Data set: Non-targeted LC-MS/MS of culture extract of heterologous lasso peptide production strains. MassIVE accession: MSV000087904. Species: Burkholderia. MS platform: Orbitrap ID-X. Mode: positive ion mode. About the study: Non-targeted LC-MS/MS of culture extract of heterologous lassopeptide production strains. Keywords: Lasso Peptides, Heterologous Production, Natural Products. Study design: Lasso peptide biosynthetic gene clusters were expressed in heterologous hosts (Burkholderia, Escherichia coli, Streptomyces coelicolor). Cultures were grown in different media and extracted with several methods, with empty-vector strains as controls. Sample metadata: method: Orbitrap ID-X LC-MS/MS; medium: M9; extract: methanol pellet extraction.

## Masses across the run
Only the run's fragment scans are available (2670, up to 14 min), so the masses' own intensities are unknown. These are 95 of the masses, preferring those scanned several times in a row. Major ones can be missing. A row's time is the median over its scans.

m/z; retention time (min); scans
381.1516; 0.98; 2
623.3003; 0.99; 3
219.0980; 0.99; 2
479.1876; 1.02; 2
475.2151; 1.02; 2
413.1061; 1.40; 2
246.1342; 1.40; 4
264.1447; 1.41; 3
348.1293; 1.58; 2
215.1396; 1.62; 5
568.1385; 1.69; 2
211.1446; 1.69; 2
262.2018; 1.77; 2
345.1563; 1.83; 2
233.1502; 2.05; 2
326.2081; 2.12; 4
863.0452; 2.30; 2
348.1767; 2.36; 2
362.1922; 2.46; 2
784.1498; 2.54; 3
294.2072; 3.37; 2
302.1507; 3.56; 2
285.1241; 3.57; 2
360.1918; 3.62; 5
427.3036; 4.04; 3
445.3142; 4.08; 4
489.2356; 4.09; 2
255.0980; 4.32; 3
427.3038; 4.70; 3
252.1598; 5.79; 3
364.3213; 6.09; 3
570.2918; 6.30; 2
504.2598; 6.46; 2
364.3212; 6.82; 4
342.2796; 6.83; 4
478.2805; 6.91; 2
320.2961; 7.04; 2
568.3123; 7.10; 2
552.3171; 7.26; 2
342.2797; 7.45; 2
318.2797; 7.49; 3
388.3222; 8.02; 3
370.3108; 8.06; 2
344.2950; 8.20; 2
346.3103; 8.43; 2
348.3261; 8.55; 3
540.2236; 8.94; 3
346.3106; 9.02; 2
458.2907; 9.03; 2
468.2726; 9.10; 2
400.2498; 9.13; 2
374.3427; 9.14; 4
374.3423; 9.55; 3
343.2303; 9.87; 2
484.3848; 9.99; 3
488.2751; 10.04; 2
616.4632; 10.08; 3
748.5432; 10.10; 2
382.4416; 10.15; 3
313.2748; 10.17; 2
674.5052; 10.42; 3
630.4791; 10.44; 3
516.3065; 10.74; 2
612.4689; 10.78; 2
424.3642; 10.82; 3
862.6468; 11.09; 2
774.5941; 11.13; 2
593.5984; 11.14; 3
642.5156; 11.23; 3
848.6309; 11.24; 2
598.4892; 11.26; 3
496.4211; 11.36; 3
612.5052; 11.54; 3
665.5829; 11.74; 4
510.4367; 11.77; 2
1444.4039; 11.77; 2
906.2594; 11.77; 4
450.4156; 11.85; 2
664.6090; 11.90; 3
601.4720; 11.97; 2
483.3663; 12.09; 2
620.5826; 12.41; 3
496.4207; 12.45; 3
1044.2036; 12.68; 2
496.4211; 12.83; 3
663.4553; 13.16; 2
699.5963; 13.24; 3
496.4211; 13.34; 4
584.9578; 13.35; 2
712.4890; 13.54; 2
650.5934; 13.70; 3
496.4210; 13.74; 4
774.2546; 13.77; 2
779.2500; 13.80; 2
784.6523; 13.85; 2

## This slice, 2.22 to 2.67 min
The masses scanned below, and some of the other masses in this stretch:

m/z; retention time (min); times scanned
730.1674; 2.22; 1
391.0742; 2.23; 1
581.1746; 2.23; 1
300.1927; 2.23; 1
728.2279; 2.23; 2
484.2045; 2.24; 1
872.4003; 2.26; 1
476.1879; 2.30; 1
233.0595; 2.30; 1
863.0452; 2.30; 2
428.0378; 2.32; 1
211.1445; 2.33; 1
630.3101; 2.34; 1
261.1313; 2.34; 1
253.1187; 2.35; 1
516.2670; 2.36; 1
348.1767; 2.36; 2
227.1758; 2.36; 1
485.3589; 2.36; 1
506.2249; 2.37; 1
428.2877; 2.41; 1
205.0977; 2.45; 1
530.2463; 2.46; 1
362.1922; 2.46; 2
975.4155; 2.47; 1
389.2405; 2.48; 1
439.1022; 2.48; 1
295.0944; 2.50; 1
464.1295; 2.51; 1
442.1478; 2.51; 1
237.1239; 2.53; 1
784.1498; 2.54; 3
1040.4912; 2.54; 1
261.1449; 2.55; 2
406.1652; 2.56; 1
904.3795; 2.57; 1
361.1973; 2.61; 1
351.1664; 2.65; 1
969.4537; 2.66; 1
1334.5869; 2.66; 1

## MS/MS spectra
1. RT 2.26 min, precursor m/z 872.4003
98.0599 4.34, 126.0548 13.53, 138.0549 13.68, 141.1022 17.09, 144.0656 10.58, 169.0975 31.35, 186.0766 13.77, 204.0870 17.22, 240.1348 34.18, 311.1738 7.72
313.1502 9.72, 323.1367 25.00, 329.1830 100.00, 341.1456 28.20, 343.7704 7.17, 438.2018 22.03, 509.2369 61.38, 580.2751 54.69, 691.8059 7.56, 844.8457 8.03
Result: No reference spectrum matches. No formula scored well. Small ions: 169.0975 C8H13N2O2+, 144.0656 C6H10NO3+, 141.1022 C7H13N2O+, 138.0549 C7H8NO2+, 126.0548 C6H8NO2+.

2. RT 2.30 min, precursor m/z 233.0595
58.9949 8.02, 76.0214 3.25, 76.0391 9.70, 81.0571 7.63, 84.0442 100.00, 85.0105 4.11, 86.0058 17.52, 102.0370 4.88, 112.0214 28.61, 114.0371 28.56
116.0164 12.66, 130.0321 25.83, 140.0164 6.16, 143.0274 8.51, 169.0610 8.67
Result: The ion is C8H13N2O4S+. Estimated probability 0.93.
Assigned peaks:
  58.9949 C2H3S+
  76.0391 C2H6NO2+
  84.0442 C4H6NO+
  85.0105 C4H5S+
  86.0058 C3H4NS+
  102.0370 C4H8NS+
  112.0214 C5H6NS+
  114.0371 C5H8NS+
  116.0164 C4H6NOS+
  130.0321 C5H8NOS+
  140.0164 C6H6NOS+
  143.0274 C5H7N2OS+
  169.0610 C7H9N2O3+

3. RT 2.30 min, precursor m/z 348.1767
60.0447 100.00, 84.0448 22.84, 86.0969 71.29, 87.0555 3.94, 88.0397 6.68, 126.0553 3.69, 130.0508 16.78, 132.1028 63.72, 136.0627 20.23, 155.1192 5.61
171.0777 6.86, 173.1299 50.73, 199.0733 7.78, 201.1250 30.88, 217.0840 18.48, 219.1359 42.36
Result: Ion C14H26N3O7+, likely [M+H]+ of C14H25N3O7; structure open. Estimated probability 0.90.
Assigned peaks:
  60.0447 C2H6NO+
  84.0448 C4H6NO+
  86.0969 C5H12N+
  88.0397 C3H6NO2+
  132.1028 C6H14NO2+
  136.0627 C7H8N2O+•
  201.1250 C12H15N3+•
  217.0840 C11H11N3O2+•
  219.1359 C12H17N3O+•

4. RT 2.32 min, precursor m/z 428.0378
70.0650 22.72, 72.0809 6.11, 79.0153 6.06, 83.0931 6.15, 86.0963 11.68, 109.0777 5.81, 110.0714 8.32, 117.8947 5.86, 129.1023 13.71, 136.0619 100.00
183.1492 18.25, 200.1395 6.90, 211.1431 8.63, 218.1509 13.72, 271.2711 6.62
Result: Tentatively Adenosine 3',5'-diphosphate, Nc1ncnc2c1ncn2C1OC(COP(=O)(O)O)C(OP(=O)(O)O)C1O or a related isomer (C10H15N5O10P2, [M+H]+). Estimated probability 0.60. Likely class: Purine nucleotides.
Assigned peaks:
  70.0650 C4H8N+
  72.0809 C4H10N+
  86.0963 C5H12N+
  110.0714 C5H8N3+
  129.1023 C6H13N2O+
  136.0619 C5H6N5+

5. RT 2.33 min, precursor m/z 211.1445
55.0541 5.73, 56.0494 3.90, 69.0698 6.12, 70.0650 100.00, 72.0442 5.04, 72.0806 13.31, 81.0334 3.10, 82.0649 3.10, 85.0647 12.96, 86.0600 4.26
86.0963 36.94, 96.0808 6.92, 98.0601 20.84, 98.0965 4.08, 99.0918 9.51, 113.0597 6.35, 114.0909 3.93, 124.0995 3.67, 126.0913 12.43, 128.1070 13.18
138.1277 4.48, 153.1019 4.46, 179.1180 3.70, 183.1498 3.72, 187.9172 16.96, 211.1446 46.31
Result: Level 3: C11H18N2O2 | [M+H]+ | Cyclo(proline-leucine) or isomer | CC(C)CC1NC(=O)C2CCCN2C1=O.
Assigned peaks:
  70.0650 C4H8N+
  72.0442 C3H6NO+
  86.0963 C5H12N+
  98.0601 C5H8NO+
  114.0909 C6H12NO+
  138.1277 C9H16N+
  183.1498 C10H19N2O+
  211.1446 C11H19N2O2+ precursor

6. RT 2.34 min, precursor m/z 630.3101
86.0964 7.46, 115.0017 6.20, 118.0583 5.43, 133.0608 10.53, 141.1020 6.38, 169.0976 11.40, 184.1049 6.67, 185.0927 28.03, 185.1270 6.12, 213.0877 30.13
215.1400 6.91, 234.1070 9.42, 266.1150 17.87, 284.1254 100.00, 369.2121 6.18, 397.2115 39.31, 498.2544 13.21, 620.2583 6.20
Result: Ion C26H44N7O11+, likely [M+H]+ of C26H43N7O11; structure open. A better scan would help confirm this. Estimated probability 0.84.
Assigned peaks:
  86.0964 C5H12N+
  115.0017 C4H3O4+
  133.0608 C4H9N2O3+
  141.1020 C7H13N2O+
  169.0976 C8H13N2O2+
  185.0927 C8H13N2O3+
  266.1150 C13H12N7+
  284.1254 C13H14N7O+
  397.2115 C23H29N2O4+
  498.2544 C22H36N5O8+

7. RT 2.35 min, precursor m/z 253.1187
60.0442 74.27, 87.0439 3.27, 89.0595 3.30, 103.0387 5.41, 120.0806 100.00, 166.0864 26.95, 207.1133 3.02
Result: [M+H]+ of C12H16N2O4. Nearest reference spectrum Ser-phe, NC(CO)C(=O)NC(Cc1ccccc1)C(=O)O; the fit is partial, so an isomer is as likely.
Assigned peaks:
  60.0442 C2H6NO+
  120.0806 C8H10N+
  166.0864 C9H12NO2+
  207.1133 C11H15N2O2+

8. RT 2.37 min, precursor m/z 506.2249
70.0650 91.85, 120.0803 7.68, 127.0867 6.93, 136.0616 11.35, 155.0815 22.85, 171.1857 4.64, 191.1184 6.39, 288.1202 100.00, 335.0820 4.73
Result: Ion C23H32N5O8+, likely [M+H]+ of C23H31N5O8; structure open. Estimated probability 0.82.
Assigned peaks:
  70.0650 C4H8N+
  120.0803 C8H10N+
  127.0867 C6H11N2O+
  136.0616 C5H6N5+
  155.0815 C7H11N2O2+
  171.1857 C10H23N2+
  191.1184 C11H15N2O+
  288.1202 C13H20O7+•
Ranked candidates for C23H31N5O8 [M+H]+:
  20% CC(NC(=O)C(N)Cc1ccccc1)C(=O)N1CCCC1C(=O)NCC(=O)NC(CC(=O)O)C(=O)O (in silico)
  80% not listed

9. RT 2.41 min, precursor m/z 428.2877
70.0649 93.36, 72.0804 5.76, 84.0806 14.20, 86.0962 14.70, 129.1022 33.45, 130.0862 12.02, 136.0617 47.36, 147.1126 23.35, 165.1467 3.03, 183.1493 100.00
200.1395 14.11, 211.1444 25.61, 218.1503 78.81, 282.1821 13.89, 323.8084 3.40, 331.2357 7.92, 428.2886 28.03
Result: Ion C20H38N5O5+, likely [M+H]+ of C20H37N5O5; structure open. Estimated probability 1.00.
Assigned peaks:
  70.0649 C4H8N+
  72.0804 C4H10N+
  84.0806 C5H10N+
  86.0962 C5H12N+
  129.1022 C6H13N2O+
  130.0862 C6H12NO2+
  136.0617 C5H6N5+
  147.1126 C6H15N2O2+
  183.1493 C10H19N2O+
  200.1395 C9H18N3O2+
  211.1444 C11H19N2O2+
  218.1503 C9H20N3O3+
  428.2886 C20H38N5O5+ precursor
Ranked candidates for C20H37N5O5 [M+H]+:
  14% CCC(C)C(NC(=O)C1CCCN1)C(=O)NC(C)C(=O)NC(CCCCN)C(=O)O (in silico)
  4% CC(C)CC(NC(=O)C1CCCN1)C(=O)NC(C)C(=O)NC(CCCCN)C(=O)O (in silico)
  82% not listed

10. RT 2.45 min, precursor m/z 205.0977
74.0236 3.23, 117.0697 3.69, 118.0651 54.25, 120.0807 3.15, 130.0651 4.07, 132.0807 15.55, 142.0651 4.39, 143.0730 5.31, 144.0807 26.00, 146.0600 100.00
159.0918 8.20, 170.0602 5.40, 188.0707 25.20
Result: C11H12N2O2, seen as [M+H]+. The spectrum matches Tryptophan, c12ccccc1c(CC(N)C(=O)O)c[nH]2 (MSI level 2).
Assigned peaks:
  74.0236 C2H4NO2+
  117.0697 C9H9+
  118.0651 C8H8N+ (piece *c1c[nH]c2ccccc12)
  130.0651 C9H8N+ indolylmethyl (quinolinium)
  132.0807 C9H10N+ (piece *Cc1c[nH]c2ccccc12)
  142.0651 C10H8N+
  144.0807 C10H10N+
  146.0600 C9H8NO+
  159.0918 C10H11N2+ tryptophan immonium
  170.0602 C11H8NO+
  188.0707 C11H10NO2+

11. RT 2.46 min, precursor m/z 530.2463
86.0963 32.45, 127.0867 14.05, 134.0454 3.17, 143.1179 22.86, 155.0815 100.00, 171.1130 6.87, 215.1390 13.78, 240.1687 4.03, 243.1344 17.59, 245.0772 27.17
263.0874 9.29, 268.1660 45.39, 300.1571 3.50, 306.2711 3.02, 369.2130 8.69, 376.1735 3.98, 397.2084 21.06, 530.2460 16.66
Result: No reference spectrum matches. No formula scored well. Small ions: 171.1130 C8H15N2O2+, 155.0815 C7H11N2O2+, 143.1179 C7H15N2O+, 127.0867 C6H11N2O+, 86.0963 C5H12N+. Often a marker: 86.0963 (leucine or isoleucine immonium); isomers are possible.

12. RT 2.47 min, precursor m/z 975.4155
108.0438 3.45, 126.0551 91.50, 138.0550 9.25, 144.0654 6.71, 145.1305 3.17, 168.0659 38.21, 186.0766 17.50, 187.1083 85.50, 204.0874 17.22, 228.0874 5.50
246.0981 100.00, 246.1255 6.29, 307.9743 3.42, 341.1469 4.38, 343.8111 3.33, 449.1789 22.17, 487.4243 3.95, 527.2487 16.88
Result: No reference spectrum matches. No formula scored well. Small ions: 168.0659 C8H10NO3+, 144.0654 C6H10NO3+, 138.0550 C7H8NO2+, 126.0551 C6H8NO2+.

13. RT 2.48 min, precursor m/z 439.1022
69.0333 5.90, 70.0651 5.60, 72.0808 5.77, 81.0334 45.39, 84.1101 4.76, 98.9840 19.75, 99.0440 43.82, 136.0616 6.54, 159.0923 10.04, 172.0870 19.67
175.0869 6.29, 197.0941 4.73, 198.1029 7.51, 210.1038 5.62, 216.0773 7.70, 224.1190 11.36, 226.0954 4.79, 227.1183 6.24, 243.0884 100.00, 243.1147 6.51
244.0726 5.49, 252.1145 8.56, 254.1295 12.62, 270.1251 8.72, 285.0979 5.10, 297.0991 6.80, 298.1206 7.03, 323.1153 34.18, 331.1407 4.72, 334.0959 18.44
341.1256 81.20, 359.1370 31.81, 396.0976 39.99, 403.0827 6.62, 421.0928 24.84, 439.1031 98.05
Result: The ion is C17H20N4O8P+. Estimated probability 1.00.
Assigned peaks:
  69.0333 C4H5O+
  70.0651 C4H8N+
  72.0808 C4H10N+
  81.0334 C5H5O+
  98.9840 H4O4P+
  99.0440 C5H7O2+
  172.0870 C10H10N3+
  175.0869 C10H11N2O+
  198.1029 C12H12N3+
  227.1183 C14H15N2O+
  254.1295 C15H16N3O+
  323.1153 C15H20N2O4P+
  331.1407 C16H19N4O4+
  334.0959 C15H17N3O4P+
  341.1256 C17H17N4O4+
  439.1031 C17H20N4O8P+ precursor

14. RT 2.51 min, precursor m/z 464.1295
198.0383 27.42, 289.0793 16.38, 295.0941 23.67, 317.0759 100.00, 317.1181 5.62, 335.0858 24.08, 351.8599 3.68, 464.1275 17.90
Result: C19H19N7O6, seen as [M+Na]+. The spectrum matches folic acid, N=c1nc(O)c2nc(CNc3ccc(C(=O)NC(CCC(=O)O)C(=O)O)cc3)cnc2[nH]1 (MSI level 2).
Assigned peaks:
  198.0383 C7H5N5NaO+
  289.0793 C12H14N2NaO5+
  335.0858 C14H12N6NaO3+
  464.1275 C19H19N7NaO6+ precursor

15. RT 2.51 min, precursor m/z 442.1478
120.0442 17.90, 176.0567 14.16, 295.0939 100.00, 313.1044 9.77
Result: Elutes with scan 14, and together they fit one molecule, C19H19N7O6, as [M+Na]+ there and [M+H]+ here. C19H19N7O6, seen as [M+H]+; assigned to folic acid, Nc1nc(=O)c2nc(CNc3ccc(C(=O)NC(CCC(=O)O)C(=O)O)cc3)cnc2[nH]1. Estimated probability 0.98.
Assigned peaks:
  120.0442 C7H6NO+
  176.0567 C7H6N5O+ (piece *Cc1cnc2[nH]c(N)nc(=O)c2n1)
  295.0939 C14H11N6O2+ (piece *C(=O)c1ccc(NCc2cnc3[nH]c(N)nc(=O)c3n2)cc1)
  313.1044 C14H13N6O3+
Ranked candidates for C19H19N7O6 [M+H]+:
  98% folic acid, Nc1nc(=O)c2nc(CNc3ccc(C(=O)NC(CCC(=O)O)C(=O)O)cc3)cnc2[nH]1
  2% not listed

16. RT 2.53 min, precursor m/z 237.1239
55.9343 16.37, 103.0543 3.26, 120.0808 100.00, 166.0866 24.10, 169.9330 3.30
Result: Ion C12H17N2O3+, likely [M+H]+ of C12H16N2O3; structure open. Estimated probability 0.96.
Assigned peaks:
  120.0808 C8H10N+
  166.0866 C9H12NO2+
Ranked candidates for C12H16N2O3 [M+H]+:
  14% 2-(ethylcarbamoylamino)-3-phenylpropanoic acid, CCNC(=O)NC(Cc1ccccc1)C(=O)O
  11% Ala-phe, CC(N)C(=O)NC(Cc1ccccc1)C(=O)O
  5% beta-Ala-Phe, NCCC(=O)NC(Cc1ccccc1)C(=O)O
  70% not listed

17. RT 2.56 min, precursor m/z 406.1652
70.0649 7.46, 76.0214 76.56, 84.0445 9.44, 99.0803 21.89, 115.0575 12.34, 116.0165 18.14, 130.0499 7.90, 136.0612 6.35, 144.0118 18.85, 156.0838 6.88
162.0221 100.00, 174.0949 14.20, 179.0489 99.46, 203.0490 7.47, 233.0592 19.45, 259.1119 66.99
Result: Ion C16H28N3O7S+, likely [M+H]+ of C16H27N3O7S; structure open. Estimated probability 0.99.
Assigned peaks:
  70.0649 C4H8N+
  76.0214 C2H6NS+
  84.0445 C4H6NO+
  99.0803 C6H11O+
  115.0575 C6H11S+
  116.0165 C4H6NOS+
  130.0499 C5H8NO3+
  136.0612 C4H10NO4+
  144.0118 C5H6NO2S+
  156.0838 C8H14NS+
  162.0221 C5H8NO3S+
  174.0949 C8H16NOS+
  233.0592 C8H13N2O4S+
  259.1119 C11H19N2O3S+
Ranked candidates for C16H27N3O7S [M+H]+:
  18% CCCC(CC=O)SCC(NC(=O)CCC(N)C(=O)O)C(=O)NCC(=O)O
  82% not listed

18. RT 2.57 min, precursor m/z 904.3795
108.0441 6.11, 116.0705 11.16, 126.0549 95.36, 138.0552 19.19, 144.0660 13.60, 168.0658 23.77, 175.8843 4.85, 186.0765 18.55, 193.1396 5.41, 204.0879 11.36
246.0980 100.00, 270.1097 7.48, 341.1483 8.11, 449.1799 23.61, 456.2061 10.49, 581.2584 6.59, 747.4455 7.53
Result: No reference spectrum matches. No formula scored well. Small ions: 168.0658 C8H10NO3+, 144.0660 C6H10NO3+, 138.0552 C7H8NO2+, 126.0549 C6H8NO2+, 116.0705 C5H10NO2+, 108.0441 C6H6NO+.

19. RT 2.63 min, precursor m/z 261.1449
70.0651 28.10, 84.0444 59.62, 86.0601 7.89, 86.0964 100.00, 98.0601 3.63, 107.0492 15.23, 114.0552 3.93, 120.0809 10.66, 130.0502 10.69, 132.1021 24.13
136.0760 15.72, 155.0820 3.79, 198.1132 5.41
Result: Ion C11H21N2O5+, likely [M+H]+ of C11H20N2O5; structure open. Estimated probability 0.98.
Assigned peaks:
  70.0651 C4H8N+
  84.0444 C4H6NO+
  86.0601 C4H8NO+
  86.0964 C5H12N+
  107.0492 C7H7O+
  120.0809 C8H10N+
  130.0502 C5H8NO3+
  132.1021 C6H14NO2+
  136.0760 C8H10NO+
  198.1132 C10H16NO3+
Ranked candidates for C11H20N2O5 [M+H]+:
  24% Glu-Leu, CC(C)CC(NC(=O)C(N)CCC(=O)O)C(=O)O
  6% glutamylisoleucine, CCC(C)C(NC(=O)C(N)CCC(=O)O)C(=O)O
  70% not listed

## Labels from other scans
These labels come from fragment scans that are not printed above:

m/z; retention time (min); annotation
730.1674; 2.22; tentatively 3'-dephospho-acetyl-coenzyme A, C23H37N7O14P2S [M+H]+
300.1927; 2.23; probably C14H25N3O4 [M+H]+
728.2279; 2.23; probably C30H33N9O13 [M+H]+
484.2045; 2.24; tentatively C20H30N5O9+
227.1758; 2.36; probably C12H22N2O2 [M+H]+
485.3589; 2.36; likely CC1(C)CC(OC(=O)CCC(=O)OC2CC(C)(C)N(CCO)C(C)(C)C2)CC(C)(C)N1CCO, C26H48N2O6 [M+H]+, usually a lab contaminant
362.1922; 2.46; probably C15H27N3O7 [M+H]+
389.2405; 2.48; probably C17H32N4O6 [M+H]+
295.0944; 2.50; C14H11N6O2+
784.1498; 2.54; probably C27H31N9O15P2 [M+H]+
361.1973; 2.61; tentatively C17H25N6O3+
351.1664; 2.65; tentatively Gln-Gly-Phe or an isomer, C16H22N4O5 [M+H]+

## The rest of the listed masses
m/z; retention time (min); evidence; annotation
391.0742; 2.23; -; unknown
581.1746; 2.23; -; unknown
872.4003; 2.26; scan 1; unknown
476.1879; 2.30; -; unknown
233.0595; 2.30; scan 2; C8H13N2O4S+
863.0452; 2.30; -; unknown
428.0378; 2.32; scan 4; tentatively Adenosine 3',5'-diphosphate or an isomer, C10H15N5O10P2 [M+H]+
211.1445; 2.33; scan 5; tentatively Cyclo(proline-leucine) or an isomer, C11H18N2O2 [M+H]+
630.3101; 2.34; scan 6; probably C26H43N7O11 [M+H]+
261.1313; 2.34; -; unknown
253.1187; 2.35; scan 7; tentatively Ser-phe or an isomer, C12H16N2O4 [M+H]+
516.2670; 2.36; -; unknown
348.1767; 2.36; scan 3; probably C14H25N3O7 [M+H]+
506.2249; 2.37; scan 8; probably C23H31N5O8 [M+H]+
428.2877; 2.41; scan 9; probably C20H37N5O5 [M+H]+
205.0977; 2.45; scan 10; putatively Tryptophan, C11H12N2O2 [M+H]+
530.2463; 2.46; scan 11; unknown
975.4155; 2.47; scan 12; unknown
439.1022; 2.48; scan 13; C17H20N4O8P+
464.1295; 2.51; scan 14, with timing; probably [M+Na]+ of the molecule that gives 442.1478 (folic acid)
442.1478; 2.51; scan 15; folic acid, C19H19N7O6 [M+H]+
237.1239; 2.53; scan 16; probably C12H16N2O3 [M+H]+
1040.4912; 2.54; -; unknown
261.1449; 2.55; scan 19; probably C11H20N2O5 [M+H]+
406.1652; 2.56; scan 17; probably C16H27N3O7S [M+H]+
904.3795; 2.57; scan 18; unknown
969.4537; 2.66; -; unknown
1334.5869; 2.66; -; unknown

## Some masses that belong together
- At 2.51 min, 2 masses probably come from one molecule, folic acid (C19H19N7O6): 442.1478 [M+H]+ and 464.1295 [M+Na]+.